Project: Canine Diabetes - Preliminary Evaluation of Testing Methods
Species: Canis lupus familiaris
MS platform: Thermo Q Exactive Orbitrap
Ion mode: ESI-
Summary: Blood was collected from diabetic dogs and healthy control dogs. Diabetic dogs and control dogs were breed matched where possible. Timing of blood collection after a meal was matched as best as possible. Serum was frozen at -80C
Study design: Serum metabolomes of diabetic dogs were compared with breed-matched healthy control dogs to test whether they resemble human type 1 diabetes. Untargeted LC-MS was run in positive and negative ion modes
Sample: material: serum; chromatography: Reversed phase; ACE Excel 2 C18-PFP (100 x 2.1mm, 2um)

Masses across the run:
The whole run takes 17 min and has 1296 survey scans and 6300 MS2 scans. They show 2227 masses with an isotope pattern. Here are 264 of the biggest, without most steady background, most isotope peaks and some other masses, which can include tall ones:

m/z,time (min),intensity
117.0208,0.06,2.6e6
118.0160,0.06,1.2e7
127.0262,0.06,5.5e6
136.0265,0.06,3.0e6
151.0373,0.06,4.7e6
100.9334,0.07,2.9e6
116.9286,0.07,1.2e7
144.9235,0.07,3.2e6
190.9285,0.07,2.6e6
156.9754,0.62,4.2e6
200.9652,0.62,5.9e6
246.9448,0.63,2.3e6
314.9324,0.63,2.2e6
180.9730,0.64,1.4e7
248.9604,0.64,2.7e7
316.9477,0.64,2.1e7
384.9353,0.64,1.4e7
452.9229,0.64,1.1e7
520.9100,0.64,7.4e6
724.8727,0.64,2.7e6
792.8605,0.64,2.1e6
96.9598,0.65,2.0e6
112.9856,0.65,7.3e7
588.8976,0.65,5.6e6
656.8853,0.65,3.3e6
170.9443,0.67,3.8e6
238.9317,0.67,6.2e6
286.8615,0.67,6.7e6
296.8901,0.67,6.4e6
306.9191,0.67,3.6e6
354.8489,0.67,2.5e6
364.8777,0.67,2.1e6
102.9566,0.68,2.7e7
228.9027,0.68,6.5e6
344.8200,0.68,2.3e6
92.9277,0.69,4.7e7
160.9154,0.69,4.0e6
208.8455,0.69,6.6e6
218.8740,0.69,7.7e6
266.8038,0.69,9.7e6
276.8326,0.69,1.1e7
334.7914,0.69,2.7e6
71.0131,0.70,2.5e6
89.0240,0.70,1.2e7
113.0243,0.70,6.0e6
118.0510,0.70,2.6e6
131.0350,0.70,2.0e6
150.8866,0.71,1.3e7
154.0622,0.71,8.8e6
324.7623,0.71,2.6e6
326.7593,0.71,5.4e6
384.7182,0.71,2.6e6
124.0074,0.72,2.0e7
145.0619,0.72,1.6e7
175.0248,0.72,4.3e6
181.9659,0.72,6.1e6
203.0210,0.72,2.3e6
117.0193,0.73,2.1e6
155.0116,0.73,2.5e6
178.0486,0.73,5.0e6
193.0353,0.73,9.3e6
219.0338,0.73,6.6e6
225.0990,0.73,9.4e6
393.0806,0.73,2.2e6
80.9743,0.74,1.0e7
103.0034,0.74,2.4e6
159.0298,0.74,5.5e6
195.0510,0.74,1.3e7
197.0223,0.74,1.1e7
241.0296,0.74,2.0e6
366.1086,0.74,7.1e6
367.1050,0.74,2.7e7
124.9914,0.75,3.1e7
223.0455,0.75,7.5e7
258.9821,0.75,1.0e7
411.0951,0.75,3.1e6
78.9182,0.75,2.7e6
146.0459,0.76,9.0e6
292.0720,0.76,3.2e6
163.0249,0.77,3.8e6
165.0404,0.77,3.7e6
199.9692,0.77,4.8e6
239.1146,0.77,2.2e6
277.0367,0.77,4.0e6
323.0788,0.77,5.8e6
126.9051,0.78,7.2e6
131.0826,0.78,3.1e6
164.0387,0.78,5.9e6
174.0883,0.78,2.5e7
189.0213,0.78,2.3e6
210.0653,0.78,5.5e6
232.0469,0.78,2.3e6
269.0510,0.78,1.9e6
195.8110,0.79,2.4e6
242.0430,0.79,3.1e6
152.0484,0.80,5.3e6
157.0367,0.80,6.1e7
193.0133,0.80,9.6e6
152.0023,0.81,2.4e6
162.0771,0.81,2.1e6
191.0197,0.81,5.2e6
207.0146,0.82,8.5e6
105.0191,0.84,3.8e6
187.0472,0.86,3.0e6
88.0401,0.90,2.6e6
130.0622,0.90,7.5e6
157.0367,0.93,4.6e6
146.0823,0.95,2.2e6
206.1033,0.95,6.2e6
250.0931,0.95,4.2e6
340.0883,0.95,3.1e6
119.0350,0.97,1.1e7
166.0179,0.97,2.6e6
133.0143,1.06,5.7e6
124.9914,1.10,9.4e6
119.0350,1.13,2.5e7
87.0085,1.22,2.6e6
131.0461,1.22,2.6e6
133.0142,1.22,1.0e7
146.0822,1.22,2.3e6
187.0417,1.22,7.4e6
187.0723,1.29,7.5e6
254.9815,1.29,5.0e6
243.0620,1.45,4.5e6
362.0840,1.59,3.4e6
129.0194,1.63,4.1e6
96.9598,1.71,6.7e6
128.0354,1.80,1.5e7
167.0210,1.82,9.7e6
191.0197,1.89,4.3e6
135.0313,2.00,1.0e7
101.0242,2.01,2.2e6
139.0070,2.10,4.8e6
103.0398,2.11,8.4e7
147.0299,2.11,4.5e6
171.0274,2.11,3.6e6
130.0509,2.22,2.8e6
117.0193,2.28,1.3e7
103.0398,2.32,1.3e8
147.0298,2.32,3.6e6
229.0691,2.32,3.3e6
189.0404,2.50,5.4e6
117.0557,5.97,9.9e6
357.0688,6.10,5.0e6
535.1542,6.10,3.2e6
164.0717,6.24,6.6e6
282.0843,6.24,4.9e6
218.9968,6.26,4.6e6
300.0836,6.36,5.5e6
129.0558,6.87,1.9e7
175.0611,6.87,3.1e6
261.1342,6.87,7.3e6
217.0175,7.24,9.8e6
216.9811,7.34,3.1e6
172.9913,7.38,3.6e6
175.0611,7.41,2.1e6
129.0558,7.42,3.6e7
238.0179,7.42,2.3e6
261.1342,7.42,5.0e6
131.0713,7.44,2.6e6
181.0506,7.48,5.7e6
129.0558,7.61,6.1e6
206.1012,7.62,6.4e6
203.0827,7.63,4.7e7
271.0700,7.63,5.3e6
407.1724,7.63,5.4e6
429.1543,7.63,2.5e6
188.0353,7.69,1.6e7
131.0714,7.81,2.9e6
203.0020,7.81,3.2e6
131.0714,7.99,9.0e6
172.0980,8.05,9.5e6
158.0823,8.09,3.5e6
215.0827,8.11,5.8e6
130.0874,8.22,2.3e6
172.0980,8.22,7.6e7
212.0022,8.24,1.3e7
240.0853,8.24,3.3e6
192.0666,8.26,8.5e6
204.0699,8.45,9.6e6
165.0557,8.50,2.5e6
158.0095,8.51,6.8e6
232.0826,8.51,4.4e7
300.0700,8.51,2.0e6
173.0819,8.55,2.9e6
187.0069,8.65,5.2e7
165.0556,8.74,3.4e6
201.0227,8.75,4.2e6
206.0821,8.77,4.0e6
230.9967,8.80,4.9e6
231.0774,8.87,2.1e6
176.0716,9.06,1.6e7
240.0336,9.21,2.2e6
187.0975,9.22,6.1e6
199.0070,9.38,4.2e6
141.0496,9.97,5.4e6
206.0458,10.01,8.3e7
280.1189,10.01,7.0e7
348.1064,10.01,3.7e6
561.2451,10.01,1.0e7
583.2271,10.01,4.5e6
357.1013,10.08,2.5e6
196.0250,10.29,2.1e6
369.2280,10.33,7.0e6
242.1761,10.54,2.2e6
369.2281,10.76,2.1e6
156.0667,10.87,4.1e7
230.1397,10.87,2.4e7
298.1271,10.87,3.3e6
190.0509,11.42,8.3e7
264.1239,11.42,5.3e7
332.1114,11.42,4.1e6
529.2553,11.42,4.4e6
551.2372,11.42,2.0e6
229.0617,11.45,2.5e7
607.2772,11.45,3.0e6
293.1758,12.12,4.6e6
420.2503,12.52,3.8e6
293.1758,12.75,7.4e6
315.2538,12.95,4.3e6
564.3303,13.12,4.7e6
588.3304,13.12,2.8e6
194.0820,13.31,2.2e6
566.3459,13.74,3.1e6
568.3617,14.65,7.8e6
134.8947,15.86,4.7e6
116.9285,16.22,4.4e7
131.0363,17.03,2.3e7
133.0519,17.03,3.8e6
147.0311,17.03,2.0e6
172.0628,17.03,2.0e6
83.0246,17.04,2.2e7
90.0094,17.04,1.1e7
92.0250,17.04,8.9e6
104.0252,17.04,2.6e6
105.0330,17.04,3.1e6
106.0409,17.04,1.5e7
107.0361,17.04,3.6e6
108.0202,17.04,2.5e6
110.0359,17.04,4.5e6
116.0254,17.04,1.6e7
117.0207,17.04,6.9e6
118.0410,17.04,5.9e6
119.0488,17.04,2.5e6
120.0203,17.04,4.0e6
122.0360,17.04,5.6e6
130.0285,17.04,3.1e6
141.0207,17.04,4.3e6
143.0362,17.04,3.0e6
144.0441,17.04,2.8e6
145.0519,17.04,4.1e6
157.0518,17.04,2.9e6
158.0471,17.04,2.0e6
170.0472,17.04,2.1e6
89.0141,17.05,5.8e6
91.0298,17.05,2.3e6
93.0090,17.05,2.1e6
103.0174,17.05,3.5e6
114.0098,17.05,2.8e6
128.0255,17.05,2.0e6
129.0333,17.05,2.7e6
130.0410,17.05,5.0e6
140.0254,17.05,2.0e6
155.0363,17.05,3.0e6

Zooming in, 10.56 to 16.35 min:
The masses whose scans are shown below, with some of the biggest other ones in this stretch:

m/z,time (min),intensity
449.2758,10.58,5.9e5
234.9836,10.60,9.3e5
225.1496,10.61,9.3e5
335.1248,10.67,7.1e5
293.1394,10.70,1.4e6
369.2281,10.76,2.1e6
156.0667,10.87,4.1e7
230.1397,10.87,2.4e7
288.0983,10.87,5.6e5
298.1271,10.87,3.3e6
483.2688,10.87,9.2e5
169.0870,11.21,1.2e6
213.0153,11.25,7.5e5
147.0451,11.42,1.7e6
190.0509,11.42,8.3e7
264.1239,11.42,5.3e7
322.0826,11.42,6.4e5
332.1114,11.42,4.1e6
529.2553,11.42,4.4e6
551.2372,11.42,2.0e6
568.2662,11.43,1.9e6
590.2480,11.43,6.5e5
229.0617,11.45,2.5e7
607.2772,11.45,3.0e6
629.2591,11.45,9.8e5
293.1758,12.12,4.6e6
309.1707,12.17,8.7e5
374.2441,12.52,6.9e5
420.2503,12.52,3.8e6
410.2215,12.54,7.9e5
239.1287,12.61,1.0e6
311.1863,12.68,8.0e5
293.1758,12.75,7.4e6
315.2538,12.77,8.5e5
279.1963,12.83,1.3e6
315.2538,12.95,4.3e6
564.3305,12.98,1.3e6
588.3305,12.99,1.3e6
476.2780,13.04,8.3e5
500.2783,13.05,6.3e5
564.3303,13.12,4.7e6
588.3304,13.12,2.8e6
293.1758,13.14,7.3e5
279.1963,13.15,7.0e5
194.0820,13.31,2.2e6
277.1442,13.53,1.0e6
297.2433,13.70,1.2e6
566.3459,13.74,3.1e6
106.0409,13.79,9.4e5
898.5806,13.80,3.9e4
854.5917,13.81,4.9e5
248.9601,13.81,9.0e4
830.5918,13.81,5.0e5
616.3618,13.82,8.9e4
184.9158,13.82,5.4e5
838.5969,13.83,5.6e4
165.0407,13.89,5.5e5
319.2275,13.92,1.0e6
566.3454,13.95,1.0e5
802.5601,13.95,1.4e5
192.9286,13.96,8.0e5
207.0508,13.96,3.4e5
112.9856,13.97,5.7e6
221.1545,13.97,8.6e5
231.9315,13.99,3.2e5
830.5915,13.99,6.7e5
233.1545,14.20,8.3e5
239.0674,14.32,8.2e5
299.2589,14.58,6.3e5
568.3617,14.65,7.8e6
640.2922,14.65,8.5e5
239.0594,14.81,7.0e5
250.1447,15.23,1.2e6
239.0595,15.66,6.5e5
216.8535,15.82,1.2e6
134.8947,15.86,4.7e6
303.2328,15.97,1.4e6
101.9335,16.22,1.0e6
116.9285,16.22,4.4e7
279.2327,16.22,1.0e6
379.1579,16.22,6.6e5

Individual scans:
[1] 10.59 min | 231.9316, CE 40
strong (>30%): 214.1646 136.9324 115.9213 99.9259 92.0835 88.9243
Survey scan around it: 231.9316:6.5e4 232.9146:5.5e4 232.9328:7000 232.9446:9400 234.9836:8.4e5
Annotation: Likely inorganic or metal-containing ion.

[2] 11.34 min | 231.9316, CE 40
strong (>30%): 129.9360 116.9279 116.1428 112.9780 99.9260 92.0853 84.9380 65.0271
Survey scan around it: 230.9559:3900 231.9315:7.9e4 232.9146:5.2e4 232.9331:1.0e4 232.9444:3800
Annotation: Likely inorganic or metal-containing ion.

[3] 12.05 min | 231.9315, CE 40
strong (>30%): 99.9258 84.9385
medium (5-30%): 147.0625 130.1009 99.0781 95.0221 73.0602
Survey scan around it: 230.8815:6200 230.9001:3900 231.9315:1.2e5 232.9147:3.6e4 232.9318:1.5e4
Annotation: Likely inorganic or metal-containing ion. A better scan would help confirm this.

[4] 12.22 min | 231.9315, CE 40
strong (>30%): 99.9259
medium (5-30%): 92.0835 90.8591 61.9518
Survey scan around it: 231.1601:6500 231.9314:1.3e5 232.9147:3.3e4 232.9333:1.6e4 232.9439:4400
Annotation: Likely inorganic or metal-containing ion.

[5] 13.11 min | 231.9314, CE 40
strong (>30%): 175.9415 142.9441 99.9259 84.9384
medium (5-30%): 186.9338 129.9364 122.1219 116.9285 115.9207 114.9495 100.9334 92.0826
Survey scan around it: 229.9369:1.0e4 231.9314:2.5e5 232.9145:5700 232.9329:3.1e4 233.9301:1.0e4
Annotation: Likely inorganic or metal-containing ion.

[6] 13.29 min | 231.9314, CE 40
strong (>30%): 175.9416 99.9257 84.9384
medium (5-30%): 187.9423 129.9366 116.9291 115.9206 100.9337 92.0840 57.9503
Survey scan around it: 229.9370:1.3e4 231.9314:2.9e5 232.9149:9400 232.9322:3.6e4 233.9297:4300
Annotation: Likely inorganic or metal-containing ion.

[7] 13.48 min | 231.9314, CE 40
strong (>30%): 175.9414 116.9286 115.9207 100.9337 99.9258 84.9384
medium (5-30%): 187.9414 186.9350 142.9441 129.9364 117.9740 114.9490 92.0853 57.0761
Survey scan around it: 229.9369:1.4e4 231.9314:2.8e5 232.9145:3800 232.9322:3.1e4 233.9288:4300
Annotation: Likely inorganic or metal-containing ion.

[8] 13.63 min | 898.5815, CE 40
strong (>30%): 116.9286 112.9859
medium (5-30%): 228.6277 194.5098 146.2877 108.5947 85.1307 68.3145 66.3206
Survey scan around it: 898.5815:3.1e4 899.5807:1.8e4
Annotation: Best ion formula, uncertain: C48H85NO12P-. A better scan would help confirm this. Some main peaks are unassigned, so the spectrum may be mixed.

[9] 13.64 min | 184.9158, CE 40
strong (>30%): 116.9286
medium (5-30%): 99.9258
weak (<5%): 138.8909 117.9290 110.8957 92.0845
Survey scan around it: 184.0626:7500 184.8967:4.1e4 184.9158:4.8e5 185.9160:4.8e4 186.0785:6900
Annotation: Likely inorganic or metal-containing ion.

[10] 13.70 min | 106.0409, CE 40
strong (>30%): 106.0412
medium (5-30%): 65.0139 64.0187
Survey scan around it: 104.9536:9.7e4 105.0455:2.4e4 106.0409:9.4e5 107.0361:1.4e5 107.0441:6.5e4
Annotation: Ion C5H4N3-, likely [M-H]- of C5H5N3; structure open.
Fragment ions: 64.0187 C4H2N- (CH2N2 lost); 65.0139 C3HN2- (C2H3N lost); 106.0412 precursor
Candidates for C5H5N3 [M-H]-, with the chance of each: 2-(1-aminoethylidene)propanedinitrile, CC(N)=C(C#N)C#N, p=6%; CC(CC#N)=NC#N (in silico), p=5%; not listed, p=89%

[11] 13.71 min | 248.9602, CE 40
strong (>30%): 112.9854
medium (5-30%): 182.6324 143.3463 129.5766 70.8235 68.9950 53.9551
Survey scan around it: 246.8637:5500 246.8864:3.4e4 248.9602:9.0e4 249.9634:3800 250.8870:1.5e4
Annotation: Likely inorganic or metal-containing ion. A better scan would help confirm this.

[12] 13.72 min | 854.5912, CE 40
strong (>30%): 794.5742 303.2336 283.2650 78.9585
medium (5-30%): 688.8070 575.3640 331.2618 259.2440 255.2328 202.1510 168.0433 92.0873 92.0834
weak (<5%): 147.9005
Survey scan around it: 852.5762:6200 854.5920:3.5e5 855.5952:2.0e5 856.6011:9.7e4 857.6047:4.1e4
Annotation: phosphatidylcholine; PC 18:0_20:4; C46H84NO8P; [M+HCOO]-.
Fragment ions: 78.9585 O3P-; 168.0433 C4H11NO4P-; 255.2328 C16H31O2-; 259.2440 C19H31-; 283.2650 C18H35O2-; 303.2336 C20H31O2-

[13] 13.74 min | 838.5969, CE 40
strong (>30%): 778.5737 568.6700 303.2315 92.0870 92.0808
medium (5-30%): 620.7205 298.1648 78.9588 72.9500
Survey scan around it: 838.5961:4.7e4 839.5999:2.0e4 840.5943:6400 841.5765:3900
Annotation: Best ion formula, uncertain: C47H85NO9P-. Some main peaks are unassigned, so the spectrum may be mixed.

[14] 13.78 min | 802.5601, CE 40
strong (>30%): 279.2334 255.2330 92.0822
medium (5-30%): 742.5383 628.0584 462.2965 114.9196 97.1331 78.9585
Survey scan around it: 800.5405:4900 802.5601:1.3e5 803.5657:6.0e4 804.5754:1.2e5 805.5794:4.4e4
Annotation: The fragments point to phosphatidylcholine: PC 16:0_18:2, C42H80NO8P, [M+HCOO]-.
Fragment ions: 78.9585 O3P-; 255.2330 C16H31O2-; 279.2334 C18H31O2-; 742.5383 C41H77NO8P- (C2H4O2 lost)

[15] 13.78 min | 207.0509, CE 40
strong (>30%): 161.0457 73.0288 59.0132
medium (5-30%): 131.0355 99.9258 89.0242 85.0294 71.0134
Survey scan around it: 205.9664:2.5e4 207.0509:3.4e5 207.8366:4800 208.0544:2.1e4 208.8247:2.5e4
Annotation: Composition C7H11O7-; not identified further.
Fragment ions: 59.0132 C2H3O2- (C5H8O5 lost); 71.0134 C3H3O2- (C4H8O5 lost); 73.0288 C3H5O2- (C4H6O5 lost); 85.0294 C4H5O2- (C3H6O5 lost); 89.0242 C3H5O3- (C4H6O4 lost); 131.0355 C5H7O4- (C2H4O3 lost); 161.0457 C6H9O5- (CH2O2 lost)

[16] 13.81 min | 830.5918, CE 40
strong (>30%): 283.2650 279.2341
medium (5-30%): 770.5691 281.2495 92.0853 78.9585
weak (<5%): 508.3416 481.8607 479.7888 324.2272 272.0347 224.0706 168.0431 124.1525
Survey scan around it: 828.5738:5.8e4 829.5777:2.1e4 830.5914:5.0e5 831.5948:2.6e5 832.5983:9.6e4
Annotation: phosphatidylcholine; PC 18:0_18:2; C44H84NO8P; [M+HCOO]-. Chain lengths come from the fragments; sn-positions and double-bond positions are open.
Fragment ions: 78.9585 O3P-; 168.0431 C4H11NO4P-; 281.2495 C18H33O2-; 283.2650 C18H35O2-; 770.5691 C43H81NO8P- (C2H4O2 lost)

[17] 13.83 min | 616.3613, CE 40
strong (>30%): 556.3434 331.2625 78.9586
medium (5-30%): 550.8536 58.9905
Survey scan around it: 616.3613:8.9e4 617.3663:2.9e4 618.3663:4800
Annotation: Level 3: LPC 22:4 | C30H54NO7P | [M+HCOO]-. The chain is known only by its carbons and double bonds.
Fragment ions: 78.9586 O3P-

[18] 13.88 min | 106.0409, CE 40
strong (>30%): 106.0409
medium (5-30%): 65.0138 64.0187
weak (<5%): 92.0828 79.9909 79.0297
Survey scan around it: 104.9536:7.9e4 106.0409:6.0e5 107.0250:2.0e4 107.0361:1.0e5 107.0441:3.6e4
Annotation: Ion C5H4N3-, likely [M-H]- of C5H5N3; structure open.
Fragment ions: 64.0187 C4H2N- (CH2N2 lost); 65.0138 C3HN2- (C2H3N lost); 79.0297 C4H3N2- (HCN lost); 106.0409 precursor
Candidates for C5H5N3 [M-H]-, with the chance of each: 2-(1-aminoethylidene)propanedinitrile, CC(N)=C(C#N)C#N, p=6%; CC(CC#N)=NC#N (in silico), p=5%; not listed, p=89%

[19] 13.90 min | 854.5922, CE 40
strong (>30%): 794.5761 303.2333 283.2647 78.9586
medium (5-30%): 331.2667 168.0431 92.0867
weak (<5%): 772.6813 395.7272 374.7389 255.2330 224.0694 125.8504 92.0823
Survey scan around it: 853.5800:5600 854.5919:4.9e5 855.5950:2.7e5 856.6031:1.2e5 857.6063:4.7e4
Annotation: Lipid PC 38:4 (C46H84NO8P, [M+HCOO]-); chains and positions are not fixed.
Fragment ions: 78.9586 O3P-; 168.0431 C4H11NO4P-; 224.0694 C7H15NO5P-; 255.2330 C16H31O2-; 283.2647 C18H35O2-; 303.2333 C20H31O2-

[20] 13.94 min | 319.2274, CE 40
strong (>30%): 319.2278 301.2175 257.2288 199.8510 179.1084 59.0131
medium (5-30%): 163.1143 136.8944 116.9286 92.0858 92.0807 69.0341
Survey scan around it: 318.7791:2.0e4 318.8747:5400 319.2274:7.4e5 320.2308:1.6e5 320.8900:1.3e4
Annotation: Ion C20H31O3-, likely [M-H]- of C20H32O3; structure open.
Fragment ions: 59.0131 C2H3O2-; 69.0341 C4H5O-; 179.1084 C11H15O2- (C9H16O lost); 301.2175 C20H29O2- (H2O lost); 319.2278 precursor

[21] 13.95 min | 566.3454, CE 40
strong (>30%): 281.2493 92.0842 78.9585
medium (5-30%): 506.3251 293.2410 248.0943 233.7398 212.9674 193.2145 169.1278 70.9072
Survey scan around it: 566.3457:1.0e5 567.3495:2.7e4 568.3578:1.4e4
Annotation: [M+HCOO]- of LPC 18:1, C26H52NO7P (rule-based lipid annotation).
Fragment ions: 78.9585 O3P-; 281.2493 C18H33O2-; 506.3251 C25H49NO7P- (C2H4O2 lost)

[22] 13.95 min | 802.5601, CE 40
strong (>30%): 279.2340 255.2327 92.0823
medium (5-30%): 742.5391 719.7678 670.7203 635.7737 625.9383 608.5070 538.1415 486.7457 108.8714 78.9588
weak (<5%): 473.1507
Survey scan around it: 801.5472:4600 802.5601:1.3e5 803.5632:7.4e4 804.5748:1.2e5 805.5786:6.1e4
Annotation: [M+HCOO]- of PC 16:0_18:2, C42H80NO8P (rule-based lipid annotation).
Fragment ions: 78.9588 O3P-; 255.2327 C16H31O2-; 279.2340 C18H31O2-; 742.5391 C41H77NO8P- (C2H4O2 lost)

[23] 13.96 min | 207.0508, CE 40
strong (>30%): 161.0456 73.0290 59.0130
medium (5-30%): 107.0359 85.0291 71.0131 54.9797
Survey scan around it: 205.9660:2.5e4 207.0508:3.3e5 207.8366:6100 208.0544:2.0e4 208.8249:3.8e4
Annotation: Composition C7H11O7-; not identified further.
Fragment ions: 59.0130 C2H3O2- (C5H8O5 lost); 71.0131 C3H3O2- (C4H8O5 lost); 73.0290 C3H5O2- (C4H6O5 lost); 85.0291 C4H5O2- (C3H6O5 lost); 107.0359 C3H7O4- (C4H4O3 lost); 161.0456 C6H9O5- (CH2O2 lost)

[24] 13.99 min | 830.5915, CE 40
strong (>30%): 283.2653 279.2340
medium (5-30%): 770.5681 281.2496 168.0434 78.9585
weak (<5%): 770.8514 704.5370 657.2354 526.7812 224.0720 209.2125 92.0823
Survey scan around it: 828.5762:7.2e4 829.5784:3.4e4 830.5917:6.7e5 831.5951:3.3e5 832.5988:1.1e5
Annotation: phosphatidylcholine; PC 18:0_18:2; C44H84NO8P; [M+HCOO]-.
Fragment ions: 78.9585 O3P-; 168.0434 C4H11NO4P-; 279.2340 C18H31O2-; 281.2496 C18H33O2-; 283.2653 C18H35O2-

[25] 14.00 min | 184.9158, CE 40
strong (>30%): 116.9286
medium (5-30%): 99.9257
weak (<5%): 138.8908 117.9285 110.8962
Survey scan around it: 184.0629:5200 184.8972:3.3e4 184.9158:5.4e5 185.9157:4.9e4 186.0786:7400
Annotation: Likely inorganic or metal-containing ion.

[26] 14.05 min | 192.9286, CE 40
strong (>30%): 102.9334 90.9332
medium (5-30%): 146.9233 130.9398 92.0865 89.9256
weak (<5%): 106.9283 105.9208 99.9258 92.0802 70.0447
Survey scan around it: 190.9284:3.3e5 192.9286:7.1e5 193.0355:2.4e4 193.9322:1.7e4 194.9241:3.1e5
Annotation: Likely inorganic or metal-containing ion.

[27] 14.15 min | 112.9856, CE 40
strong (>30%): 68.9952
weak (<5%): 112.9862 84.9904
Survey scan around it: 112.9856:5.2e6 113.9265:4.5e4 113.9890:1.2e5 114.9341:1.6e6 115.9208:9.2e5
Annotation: [M-H]- of C2HF3O2, probably Trifluoroacetic acid, O=C(O)C(F)(F)F. Likely class: Carboxylic acids and derivatives.
Fragment ions: 68.9952 CF3- (CO2 lost); 112.9862 precursor
Candidates for C2HF3O2 [M-H]-, with the chance of each: Trifluoroacetic acid, O=C(O)C(F)(F)F, p=81%; not listed, p=19%

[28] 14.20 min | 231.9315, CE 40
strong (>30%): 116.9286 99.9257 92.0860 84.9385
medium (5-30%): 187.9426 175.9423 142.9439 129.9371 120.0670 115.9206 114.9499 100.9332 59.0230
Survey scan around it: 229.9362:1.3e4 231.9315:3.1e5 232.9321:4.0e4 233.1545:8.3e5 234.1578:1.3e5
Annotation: Likely inorganic or metal-containing ion.

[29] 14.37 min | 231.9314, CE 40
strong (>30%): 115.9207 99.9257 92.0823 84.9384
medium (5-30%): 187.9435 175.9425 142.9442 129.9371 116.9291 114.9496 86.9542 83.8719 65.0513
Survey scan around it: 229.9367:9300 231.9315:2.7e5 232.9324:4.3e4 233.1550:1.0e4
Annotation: Likely inorganic or metal-containing ion.

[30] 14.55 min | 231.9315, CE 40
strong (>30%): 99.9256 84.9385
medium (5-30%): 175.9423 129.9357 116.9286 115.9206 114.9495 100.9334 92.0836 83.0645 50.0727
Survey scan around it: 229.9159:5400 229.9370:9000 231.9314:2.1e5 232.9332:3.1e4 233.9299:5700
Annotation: Likely inorganic or metal-containing ion.

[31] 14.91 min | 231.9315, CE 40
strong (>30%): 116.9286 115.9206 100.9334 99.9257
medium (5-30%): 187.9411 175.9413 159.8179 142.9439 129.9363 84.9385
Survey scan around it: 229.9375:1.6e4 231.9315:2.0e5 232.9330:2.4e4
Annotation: Likely inorganic or metal-containing ion.

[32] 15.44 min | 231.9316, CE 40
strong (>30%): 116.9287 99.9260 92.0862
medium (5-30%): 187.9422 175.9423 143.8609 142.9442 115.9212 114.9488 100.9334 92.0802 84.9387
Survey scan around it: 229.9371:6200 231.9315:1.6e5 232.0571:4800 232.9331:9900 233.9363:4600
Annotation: Likely inorganic or metal-containing ion.

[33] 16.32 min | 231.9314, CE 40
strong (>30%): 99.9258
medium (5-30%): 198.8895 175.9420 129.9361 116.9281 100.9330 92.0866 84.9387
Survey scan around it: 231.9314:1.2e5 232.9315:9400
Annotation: Likely inorganic or metal-containing ion.

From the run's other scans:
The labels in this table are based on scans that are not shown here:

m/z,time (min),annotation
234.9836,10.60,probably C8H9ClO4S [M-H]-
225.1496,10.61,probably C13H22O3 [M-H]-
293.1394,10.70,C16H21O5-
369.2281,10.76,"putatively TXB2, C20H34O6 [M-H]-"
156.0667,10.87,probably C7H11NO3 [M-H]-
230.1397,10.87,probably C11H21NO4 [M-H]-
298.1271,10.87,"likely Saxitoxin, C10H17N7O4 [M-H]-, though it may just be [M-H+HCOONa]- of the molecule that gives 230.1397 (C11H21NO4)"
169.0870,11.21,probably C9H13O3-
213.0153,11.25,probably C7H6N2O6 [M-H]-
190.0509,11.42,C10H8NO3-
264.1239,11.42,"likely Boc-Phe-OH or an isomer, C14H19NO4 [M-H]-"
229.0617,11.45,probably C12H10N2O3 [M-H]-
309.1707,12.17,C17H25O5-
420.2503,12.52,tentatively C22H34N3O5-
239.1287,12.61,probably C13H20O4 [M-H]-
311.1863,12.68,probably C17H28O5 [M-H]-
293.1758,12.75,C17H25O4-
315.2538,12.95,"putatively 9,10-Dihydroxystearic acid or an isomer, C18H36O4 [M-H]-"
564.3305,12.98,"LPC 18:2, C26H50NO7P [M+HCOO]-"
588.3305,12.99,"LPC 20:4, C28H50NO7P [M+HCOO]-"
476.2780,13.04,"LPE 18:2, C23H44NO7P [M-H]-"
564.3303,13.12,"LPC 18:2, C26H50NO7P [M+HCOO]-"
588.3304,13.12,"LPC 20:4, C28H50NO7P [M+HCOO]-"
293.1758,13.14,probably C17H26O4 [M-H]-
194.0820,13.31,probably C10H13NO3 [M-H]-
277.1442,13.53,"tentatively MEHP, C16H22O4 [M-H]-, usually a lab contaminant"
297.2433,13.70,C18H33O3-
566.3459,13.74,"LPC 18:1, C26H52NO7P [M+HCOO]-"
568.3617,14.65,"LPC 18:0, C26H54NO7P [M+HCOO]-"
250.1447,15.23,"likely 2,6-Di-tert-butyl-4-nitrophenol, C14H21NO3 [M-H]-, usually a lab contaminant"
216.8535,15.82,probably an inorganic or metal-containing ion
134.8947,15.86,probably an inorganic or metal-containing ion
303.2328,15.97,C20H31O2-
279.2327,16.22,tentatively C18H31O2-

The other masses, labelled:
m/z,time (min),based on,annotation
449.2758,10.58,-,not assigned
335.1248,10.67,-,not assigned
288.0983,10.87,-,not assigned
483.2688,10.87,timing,probably [2M+Na-2H]- of the molecule that gives 230.1397 (C11H21NO4)
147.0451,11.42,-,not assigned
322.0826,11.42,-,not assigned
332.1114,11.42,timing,probably [M-H+HCOONa]- of the molecule that gives 264.1239 (likely Boc-Phe-OH or an isomer)
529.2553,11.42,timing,probably [2M-H]- of the molecule that gives 264.1239 (likely Boc-Phe-OH or an isomer)
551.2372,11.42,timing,probably [2M+Na-2H]- of the molecule that gives 264.1239 (likely Boc-Phe-OH or an isomer)
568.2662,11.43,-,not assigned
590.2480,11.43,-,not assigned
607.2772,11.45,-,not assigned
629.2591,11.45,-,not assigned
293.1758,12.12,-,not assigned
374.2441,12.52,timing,probably [M-H]- of the molecule that gives 420.2503 (tentatively C21H33N3O3)
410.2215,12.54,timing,probably [M+Cl]- of the molecule that gives 420.2503 (tentatively C21H33N3O3)
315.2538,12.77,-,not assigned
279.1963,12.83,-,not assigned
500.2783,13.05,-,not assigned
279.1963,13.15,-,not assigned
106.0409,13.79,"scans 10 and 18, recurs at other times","probably C5H5N3 [M-H]- (perhaps background, or a peak's tail)"
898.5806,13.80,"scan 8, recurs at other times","tentatively C48H85NO12P- (the spectrum may be mixed) (perhaps background, or a peak's tail)"
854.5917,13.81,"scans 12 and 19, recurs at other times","PC 18:0_20:4, C46H84NO8P [M+HCOO]- (perhaps background, or a peak's tail)"
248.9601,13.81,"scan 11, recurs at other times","probably an inorganic or metal-containing ion (perhaps background, or a peak's tail)"
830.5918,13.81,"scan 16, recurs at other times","PC 18:0_18:2, C44H84NO8P [M+HCOO]- (perhaps background, or a peak's tail)"
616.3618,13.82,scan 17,"LPC 22:4, C30H54NO7P [M+HCOO]-"
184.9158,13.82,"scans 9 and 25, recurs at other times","probably an inorganic or metal-containing ion (perhaps background, or a peak's tail)"
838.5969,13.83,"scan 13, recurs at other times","tentatively C47H85NO9P- (the spectrum may be mixed) (perhaps background, or a peak's tail)"
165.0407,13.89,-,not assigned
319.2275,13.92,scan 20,probably C20H32O3 [M-H]-
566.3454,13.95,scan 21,"LPC 18:1, C26H52NO7P [M+HCOO]-"
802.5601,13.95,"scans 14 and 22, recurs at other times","PC 16:0_18:2, C42H80NO8P [M+HCOO]- (perhaps background, or a peak's tail)"
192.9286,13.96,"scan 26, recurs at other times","probably an inorganic or metal-containing ion (perhaps background, or a peak's tail)"
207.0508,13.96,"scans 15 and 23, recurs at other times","C7H11O7- (perhaps background, or a peak's tail)"
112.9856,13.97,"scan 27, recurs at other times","likely Trifluoroacetic acid, C2HF3O2 [M-H]-, usually a lab contaminant (perhaps background, or a peak's tail)"
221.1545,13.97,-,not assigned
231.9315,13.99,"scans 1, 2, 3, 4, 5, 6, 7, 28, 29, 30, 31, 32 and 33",probably an inorganic or metal-containing ion
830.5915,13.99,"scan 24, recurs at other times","PC 18:0_18:2, C44H84NO8P [M+HCOO]- (perhaps background, or a peak's tail)"
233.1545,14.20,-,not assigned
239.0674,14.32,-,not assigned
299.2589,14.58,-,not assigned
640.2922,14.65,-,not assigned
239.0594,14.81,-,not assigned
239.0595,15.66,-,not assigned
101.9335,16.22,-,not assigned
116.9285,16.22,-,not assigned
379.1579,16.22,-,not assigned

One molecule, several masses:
- At 10.87 min, 2 masses probably come from one molecule, C11H21NO4: 230.1397 [M-H]- and 483.2688 [2M+Na-2H]-.
- At 11.42 min, 4 masses probably come from one molecule, likely Boc-Phe-OH or an isomer (C14H19NO4): 264.1239 [M-H]-, 332.1114 [M-H+HCOONa]-, 529.2553 [2M-H]- and 551.2372 [2M+Na-2H]-.
- At 12.52 min, 3 masses probably come from one molecule, C21H33N3O3: 420.2503 [M+HCOO]-, 374.2441 [M-H]- and 410.2215 [M+Cl]-.